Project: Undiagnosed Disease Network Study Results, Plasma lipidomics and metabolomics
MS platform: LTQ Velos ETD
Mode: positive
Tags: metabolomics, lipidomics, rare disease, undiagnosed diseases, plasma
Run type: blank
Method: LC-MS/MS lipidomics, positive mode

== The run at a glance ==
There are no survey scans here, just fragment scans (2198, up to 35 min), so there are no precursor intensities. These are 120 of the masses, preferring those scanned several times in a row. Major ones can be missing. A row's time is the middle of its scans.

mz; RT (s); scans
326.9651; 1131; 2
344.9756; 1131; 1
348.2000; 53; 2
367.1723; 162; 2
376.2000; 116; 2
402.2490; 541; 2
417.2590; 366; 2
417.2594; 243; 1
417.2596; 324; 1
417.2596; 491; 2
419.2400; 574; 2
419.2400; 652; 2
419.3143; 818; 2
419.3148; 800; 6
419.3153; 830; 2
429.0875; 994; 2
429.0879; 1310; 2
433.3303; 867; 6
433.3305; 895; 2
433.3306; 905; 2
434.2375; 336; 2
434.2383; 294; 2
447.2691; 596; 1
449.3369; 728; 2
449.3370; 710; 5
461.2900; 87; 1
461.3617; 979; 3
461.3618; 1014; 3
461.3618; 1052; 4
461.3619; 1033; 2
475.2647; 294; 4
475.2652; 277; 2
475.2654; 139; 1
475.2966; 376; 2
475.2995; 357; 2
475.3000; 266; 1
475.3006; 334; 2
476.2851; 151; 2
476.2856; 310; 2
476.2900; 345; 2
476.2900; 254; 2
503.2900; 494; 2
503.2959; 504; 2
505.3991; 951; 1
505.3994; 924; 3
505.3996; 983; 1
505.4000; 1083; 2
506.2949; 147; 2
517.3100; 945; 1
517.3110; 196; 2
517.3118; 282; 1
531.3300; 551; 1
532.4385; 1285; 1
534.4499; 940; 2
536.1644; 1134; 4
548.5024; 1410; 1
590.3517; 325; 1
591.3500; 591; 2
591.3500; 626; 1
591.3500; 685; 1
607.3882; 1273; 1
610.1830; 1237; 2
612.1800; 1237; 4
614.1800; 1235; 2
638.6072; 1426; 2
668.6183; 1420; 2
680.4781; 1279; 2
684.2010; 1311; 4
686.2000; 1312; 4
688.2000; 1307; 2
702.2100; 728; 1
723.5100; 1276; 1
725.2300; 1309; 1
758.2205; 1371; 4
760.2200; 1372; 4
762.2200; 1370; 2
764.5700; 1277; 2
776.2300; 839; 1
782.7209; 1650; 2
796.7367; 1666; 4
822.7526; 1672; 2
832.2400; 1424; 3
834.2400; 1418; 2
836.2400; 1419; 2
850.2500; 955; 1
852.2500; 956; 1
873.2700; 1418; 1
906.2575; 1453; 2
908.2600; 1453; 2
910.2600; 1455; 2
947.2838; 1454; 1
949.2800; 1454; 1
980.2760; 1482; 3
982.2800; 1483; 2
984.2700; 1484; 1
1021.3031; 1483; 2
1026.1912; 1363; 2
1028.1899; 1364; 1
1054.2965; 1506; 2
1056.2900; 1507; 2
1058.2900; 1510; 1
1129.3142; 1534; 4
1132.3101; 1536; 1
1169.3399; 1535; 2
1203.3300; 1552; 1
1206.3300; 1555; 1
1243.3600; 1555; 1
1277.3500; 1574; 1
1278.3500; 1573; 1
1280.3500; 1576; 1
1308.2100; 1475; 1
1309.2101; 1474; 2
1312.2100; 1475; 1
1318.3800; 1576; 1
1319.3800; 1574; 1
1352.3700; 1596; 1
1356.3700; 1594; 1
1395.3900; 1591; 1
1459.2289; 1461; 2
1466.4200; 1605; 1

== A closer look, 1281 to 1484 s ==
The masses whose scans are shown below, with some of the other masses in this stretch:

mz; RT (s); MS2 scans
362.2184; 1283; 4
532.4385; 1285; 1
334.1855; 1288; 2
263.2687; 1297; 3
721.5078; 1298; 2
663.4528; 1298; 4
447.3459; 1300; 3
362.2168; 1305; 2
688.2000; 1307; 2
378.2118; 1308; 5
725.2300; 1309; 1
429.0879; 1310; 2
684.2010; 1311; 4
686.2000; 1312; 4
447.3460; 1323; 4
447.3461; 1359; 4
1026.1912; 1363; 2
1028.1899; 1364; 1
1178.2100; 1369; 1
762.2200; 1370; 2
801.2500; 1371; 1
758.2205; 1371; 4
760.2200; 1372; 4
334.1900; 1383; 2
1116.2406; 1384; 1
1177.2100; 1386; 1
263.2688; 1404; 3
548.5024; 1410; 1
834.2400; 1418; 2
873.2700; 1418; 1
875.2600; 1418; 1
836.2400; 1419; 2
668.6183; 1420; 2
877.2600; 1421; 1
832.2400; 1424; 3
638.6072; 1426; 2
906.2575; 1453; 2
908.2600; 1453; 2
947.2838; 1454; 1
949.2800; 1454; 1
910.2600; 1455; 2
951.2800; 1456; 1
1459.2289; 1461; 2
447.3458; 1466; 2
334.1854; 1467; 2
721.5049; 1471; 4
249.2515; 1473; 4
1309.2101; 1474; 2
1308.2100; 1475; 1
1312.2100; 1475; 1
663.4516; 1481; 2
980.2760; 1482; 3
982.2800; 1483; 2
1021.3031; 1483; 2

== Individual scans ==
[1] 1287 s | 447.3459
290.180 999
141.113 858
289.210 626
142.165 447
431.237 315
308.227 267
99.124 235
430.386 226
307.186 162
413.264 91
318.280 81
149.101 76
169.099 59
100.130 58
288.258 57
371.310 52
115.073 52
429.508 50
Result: Tentative composition C28H47O4+. Much of the strong signal is not assigned to this ion.

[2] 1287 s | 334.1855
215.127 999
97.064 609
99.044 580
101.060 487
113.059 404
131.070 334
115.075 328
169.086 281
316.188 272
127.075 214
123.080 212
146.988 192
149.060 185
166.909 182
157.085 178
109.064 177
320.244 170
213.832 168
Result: Tentative composition C15H28NO7+. The call may need more than this one scan. Estimated probability 0.81.
Peaks:
  97.064: C6H9O+
  99.044: C5H7O2+
  101.060: C5H9O2+
  109.064: C7H9O+
  113.059: C6H9O2+
  115.075: C6H11O2+
  123.080: C8H11O+
  127.075: C7H11O2+
  131.070: C6H11O3+
  149.060: C9H9O2+
  157.085: C8H13O3+ (loss of C7H15NO4)
  169.086: C9H13O3+ (loss of C6H15NO4)
  215.127: C11H19O4+ (loss of C4H9NO3)

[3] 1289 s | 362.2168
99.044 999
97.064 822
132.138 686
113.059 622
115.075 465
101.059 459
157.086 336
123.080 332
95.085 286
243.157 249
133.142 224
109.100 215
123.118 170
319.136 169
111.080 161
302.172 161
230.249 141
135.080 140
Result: Ion formula C17H32NO7+; adduct and structure open. This scan alone may not settle the call. Estimated probability 0.95.
Peaks:
  95.085: C7H11+
  97.064: C6H9O+
  99.044: C5H7O2+
  101.059: C5H9O2+
  111.080: C7H11O+
  113.059: C6H9O2+
  115.075: C6H11O2+
  123.080: C8H11O+
  123.118: C9H15+
  135.080: C9H11O+
  157.086: C8H13O3+
  230.249: C14H32NO+ (loss of C3O6)
  243.157: C13H23O4+ (loss of C4H9NO3)

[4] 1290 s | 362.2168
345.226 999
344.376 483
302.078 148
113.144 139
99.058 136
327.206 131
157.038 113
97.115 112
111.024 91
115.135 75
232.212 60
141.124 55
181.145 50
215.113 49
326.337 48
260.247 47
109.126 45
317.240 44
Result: Ion formula C17H32NO7+; adduct and structure open. This scan alone may not settle the call.

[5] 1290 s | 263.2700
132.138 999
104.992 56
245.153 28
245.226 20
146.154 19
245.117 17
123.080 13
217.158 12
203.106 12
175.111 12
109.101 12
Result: Tentative composition C14H35N2O2+. Estimated probability 0.74.
Peaks:
  132.138: C7H18NO+ (loss of C7H17NO)

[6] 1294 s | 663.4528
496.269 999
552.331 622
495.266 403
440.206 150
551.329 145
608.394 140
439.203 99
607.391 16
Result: Likely Tris(2,4-di-tert-butylphenyl)phosphate, CC(C)(C)c1ccc(OP(=O)(Oc2ccc(C(C)(C)C)cc2C(C)(C)C)Oc2ccc(C(C)(C)C)cc2C(C)(C)C)c(C(C)(C)C)c1 (C42H63O4P, [M+H]+).

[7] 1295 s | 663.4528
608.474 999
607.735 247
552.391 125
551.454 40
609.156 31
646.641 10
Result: Ion formula C42H64O4P+; adduct and structure open. This scan alone may not settle the call.

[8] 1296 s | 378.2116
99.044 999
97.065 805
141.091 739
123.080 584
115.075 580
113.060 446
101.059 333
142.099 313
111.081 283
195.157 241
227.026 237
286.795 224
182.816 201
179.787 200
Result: Tentative composition C17H32NO8+. This scan alone may not settle the call. Estimated probability 0.78.
Peaks:
  97.065: C6H9O+
  99.044: C5H7O2+
  101.059: C5H9O2+
  111.081: C7H11O+
  113.060: C6H9O2+
  115.075: C6H11O2+
  123.080: C8H11O+
  141.091: C8H13O2+

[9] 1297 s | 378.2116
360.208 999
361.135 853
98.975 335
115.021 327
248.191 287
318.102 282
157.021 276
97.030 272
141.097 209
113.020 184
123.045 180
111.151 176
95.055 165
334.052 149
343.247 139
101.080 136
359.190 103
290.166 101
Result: Tentative composition C17H32NO8+. This scan alone may not settle the call.

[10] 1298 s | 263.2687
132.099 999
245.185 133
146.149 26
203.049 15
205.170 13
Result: Tentative composition C14H35N2O2+. This scan alone may not settle the call. Much of the strong signal is not assigned to this ion.

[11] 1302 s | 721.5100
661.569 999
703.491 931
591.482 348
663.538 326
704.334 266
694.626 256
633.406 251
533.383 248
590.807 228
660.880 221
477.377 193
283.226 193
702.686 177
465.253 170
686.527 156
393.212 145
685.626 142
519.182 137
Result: Tentative composition C38H73O12+. This scan alone may not settle the call.

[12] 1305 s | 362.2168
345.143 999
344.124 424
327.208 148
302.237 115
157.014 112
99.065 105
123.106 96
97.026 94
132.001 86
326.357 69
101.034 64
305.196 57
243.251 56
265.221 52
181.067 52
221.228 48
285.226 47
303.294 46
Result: Ion formula C17H32NO7+; adduct and structure open. This scan alone may not settle the call.

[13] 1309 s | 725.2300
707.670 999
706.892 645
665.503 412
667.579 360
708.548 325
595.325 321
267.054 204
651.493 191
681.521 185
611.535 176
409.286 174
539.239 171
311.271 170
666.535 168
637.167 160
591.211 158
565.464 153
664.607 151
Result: Tentative composition C33H41O18+. This scan alone may not settle the call.

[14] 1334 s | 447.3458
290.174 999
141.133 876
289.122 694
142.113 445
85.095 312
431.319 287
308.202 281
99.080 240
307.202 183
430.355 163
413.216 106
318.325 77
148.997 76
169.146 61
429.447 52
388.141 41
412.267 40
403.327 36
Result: Tentative composition C28H47O4+. Much of the strong signal is not assigned to this ion.

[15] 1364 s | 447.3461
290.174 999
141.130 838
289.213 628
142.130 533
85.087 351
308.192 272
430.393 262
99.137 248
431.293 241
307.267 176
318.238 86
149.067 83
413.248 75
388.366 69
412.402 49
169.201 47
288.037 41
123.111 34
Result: Tentative composition C28H47O4+. Much of the strong signal is not assigned to this ion.

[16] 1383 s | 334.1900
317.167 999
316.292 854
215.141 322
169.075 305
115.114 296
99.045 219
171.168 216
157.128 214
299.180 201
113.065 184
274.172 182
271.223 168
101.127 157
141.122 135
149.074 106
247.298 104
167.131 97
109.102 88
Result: Small ions: 109.102 C8H13+, 99.045 C5H7O2+.

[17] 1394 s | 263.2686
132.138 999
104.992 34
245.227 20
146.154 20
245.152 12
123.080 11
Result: Tentative composition C14H35N2O2+. Estimated probability 0.74.
Peaks:
  132.138: C7H18NO+ (loss of C7H17NO)

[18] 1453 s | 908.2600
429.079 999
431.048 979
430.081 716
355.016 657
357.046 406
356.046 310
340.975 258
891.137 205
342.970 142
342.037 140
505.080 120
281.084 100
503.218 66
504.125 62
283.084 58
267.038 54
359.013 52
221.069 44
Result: Reads as siloxane background ion. This scan alone may not settle the call. Estimated probability 0.93.

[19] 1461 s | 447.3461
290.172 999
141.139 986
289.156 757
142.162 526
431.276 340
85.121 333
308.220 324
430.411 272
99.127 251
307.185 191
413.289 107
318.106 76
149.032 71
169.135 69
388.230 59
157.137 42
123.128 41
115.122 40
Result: Tentative composition C28H47O4+. This scan alone may not settle the call. Much of the strong signal is not assigned to this ion.

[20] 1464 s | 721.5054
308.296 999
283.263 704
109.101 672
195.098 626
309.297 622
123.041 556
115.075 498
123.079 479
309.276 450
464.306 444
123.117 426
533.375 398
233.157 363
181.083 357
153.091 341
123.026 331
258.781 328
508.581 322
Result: Small ions: 123.117 C9H15+, 109.101 C8H13+.

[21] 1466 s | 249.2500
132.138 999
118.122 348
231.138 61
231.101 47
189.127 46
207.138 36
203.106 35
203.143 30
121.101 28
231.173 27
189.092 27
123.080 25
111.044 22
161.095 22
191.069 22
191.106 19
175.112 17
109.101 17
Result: Not annotated.

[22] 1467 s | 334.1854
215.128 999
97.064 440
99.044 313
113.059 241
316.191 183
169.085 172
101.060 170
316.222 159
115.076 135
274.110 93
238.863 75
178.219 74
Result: Candidate ion formulas, none certain: C15H28NO7+ 0.72. If C15H28NO7+: assigned product ions: 215.128 C11H19O4+, 169.085 C9H13O3+, 115.076 C6H11O2+, 113.059 C6H9O2+, 101.060 C5H9O2+, 99.044 C5H7O2+, 97.064 C6H9O+.

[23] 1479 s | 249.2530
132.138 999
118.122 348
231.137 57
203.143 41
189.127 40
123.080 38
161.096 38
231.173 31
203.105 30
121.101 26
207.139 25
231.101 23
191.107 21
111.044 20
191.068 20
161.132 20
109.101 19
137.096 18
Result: Small ions: 132.138 C7H18NO+, 118.122 C6H16NO+.

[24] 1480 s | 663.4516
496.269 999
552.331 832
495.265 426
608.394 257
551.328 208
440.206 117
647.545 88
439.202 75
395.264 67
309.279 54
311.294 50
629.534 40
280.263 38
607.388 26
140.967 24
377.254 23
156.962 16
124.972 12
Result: Likely Tris(2,4-di-tert-butylphenyl)phosphate, CC(C)(C)c1ccc(OP(=O)(Oc2ccc(C(C)(C)C)cc2C(C)(C)C)Oc2ccc(C(C)(C)C)cc2C(C)(C)C)c(C(C)(C)C)c1 (C42H63O4P, [M+H]+).

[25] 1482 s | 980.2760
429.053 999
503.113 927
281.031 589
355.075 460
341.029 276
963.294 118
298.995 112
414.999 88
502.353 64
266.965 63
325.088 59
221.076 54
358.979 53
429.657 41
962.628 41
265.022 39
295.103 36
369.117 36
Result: Reads as siloxane background ion. This scan alone may not settle the call. Estimated probability 0.93.

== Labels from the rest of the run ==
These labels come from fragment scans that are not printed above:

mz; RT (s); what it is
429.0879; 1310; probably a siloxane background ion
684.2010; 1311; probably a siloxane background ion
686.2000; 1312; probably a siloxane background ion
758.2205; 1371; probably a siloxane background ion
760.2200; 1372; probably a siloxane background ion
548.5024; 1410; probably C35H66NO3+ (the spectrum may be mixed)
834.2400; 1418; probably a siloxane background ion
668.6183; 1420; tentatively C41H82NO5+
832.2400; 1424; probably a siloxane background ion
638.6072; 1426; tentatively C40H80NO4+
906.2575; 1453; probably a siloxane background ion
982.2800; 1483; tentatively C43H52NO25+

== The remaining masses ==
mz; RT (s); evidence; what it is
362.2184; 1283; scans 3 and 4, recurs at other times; probably C17H32NO7+ (perhaps background, or a peak's tail)
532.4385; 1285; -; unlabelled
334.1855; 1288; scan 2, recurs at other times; tentatively C15H28NO7+ (perhaps background, or a peak's tail)
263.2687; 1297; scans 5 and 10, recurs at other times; tentatively C14H35N2O2+ (perhaps background, or a peak's tail)
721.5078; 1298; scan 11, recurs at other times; tentatively C38H73O12+ (perhaps background, or a peak's tail)
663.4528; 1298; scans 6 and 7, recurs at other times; likely Tris(2,4-di-tert-butylphenyl)phosphate, C42H63O4P [M+H]+, usually a lab contaminant (perhaps background, or a peak's tail)
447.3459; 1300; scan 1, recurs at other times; tentatively C28H47O4+ (the spectrum may be mixed) (perhaps background, or a peak's tail)
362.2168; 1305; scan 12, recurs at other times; probably C17H32NO7+ (perhaps background, or a peak's tail)
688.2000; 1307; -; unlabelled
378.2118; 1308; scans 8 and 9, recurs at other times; tentatively C17H32NO8+ (perhaps background, or a peak's tail)
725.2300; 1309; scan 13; tentatively C33H41O18+
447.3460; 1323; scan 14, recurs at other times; tentatively C28H47O4+ (the spectrum may be mixed) (perhaps background, or a peak's tail)
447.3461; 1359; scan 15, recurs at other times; tentatively C28H47O4+ (the spectrum may be mixed) (perhaps background, or a peak's tail)
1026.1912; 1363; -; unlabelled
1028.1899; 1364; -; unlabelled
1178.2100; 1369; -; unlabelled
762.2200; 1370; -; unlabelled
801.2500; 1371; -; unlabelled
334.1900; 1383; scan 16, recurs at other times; unlabelled (perhaps background, or a peak's tail)
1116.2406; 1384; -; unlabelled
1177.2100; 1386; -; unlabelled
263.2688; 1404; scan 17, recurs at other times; tentatively C14H35N2O2+ (perhaps background, or a peak's tail)
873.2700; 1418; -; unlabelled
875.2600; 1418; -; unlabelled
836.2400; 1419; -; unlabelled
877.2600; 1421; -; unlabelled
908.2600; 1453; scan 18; probably a siloxane background ion
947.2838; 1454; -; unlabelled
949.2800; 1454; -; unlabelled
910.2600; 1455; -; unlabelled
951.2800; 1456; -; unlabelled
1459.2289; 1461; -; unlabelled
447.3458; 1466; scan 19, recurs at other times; tentatively C28H47O4+ (the spectrum may be mixed) (perhaps background, or a peak's tail)
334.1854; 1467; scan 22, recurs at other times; unlabelled (perhaps background, or a peak's tail)
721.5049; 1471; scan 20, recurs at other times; unlabelled (perhaps background, or a peak's tail)
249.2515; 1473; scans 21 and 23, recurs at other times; unlabelled (perhaps background, or a peak's tail)
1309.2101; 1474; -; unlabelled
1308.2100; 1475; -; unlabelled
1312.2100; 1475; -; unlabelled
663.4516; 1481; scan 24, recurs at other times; likely Tris(2,4-di-tert-butylphenyl)phosphate, C42H63O4P [M+H]+, usually a lab contaminant (perhaps background, or a peak's tail)
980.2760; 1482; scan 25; probably a siloxane background ion
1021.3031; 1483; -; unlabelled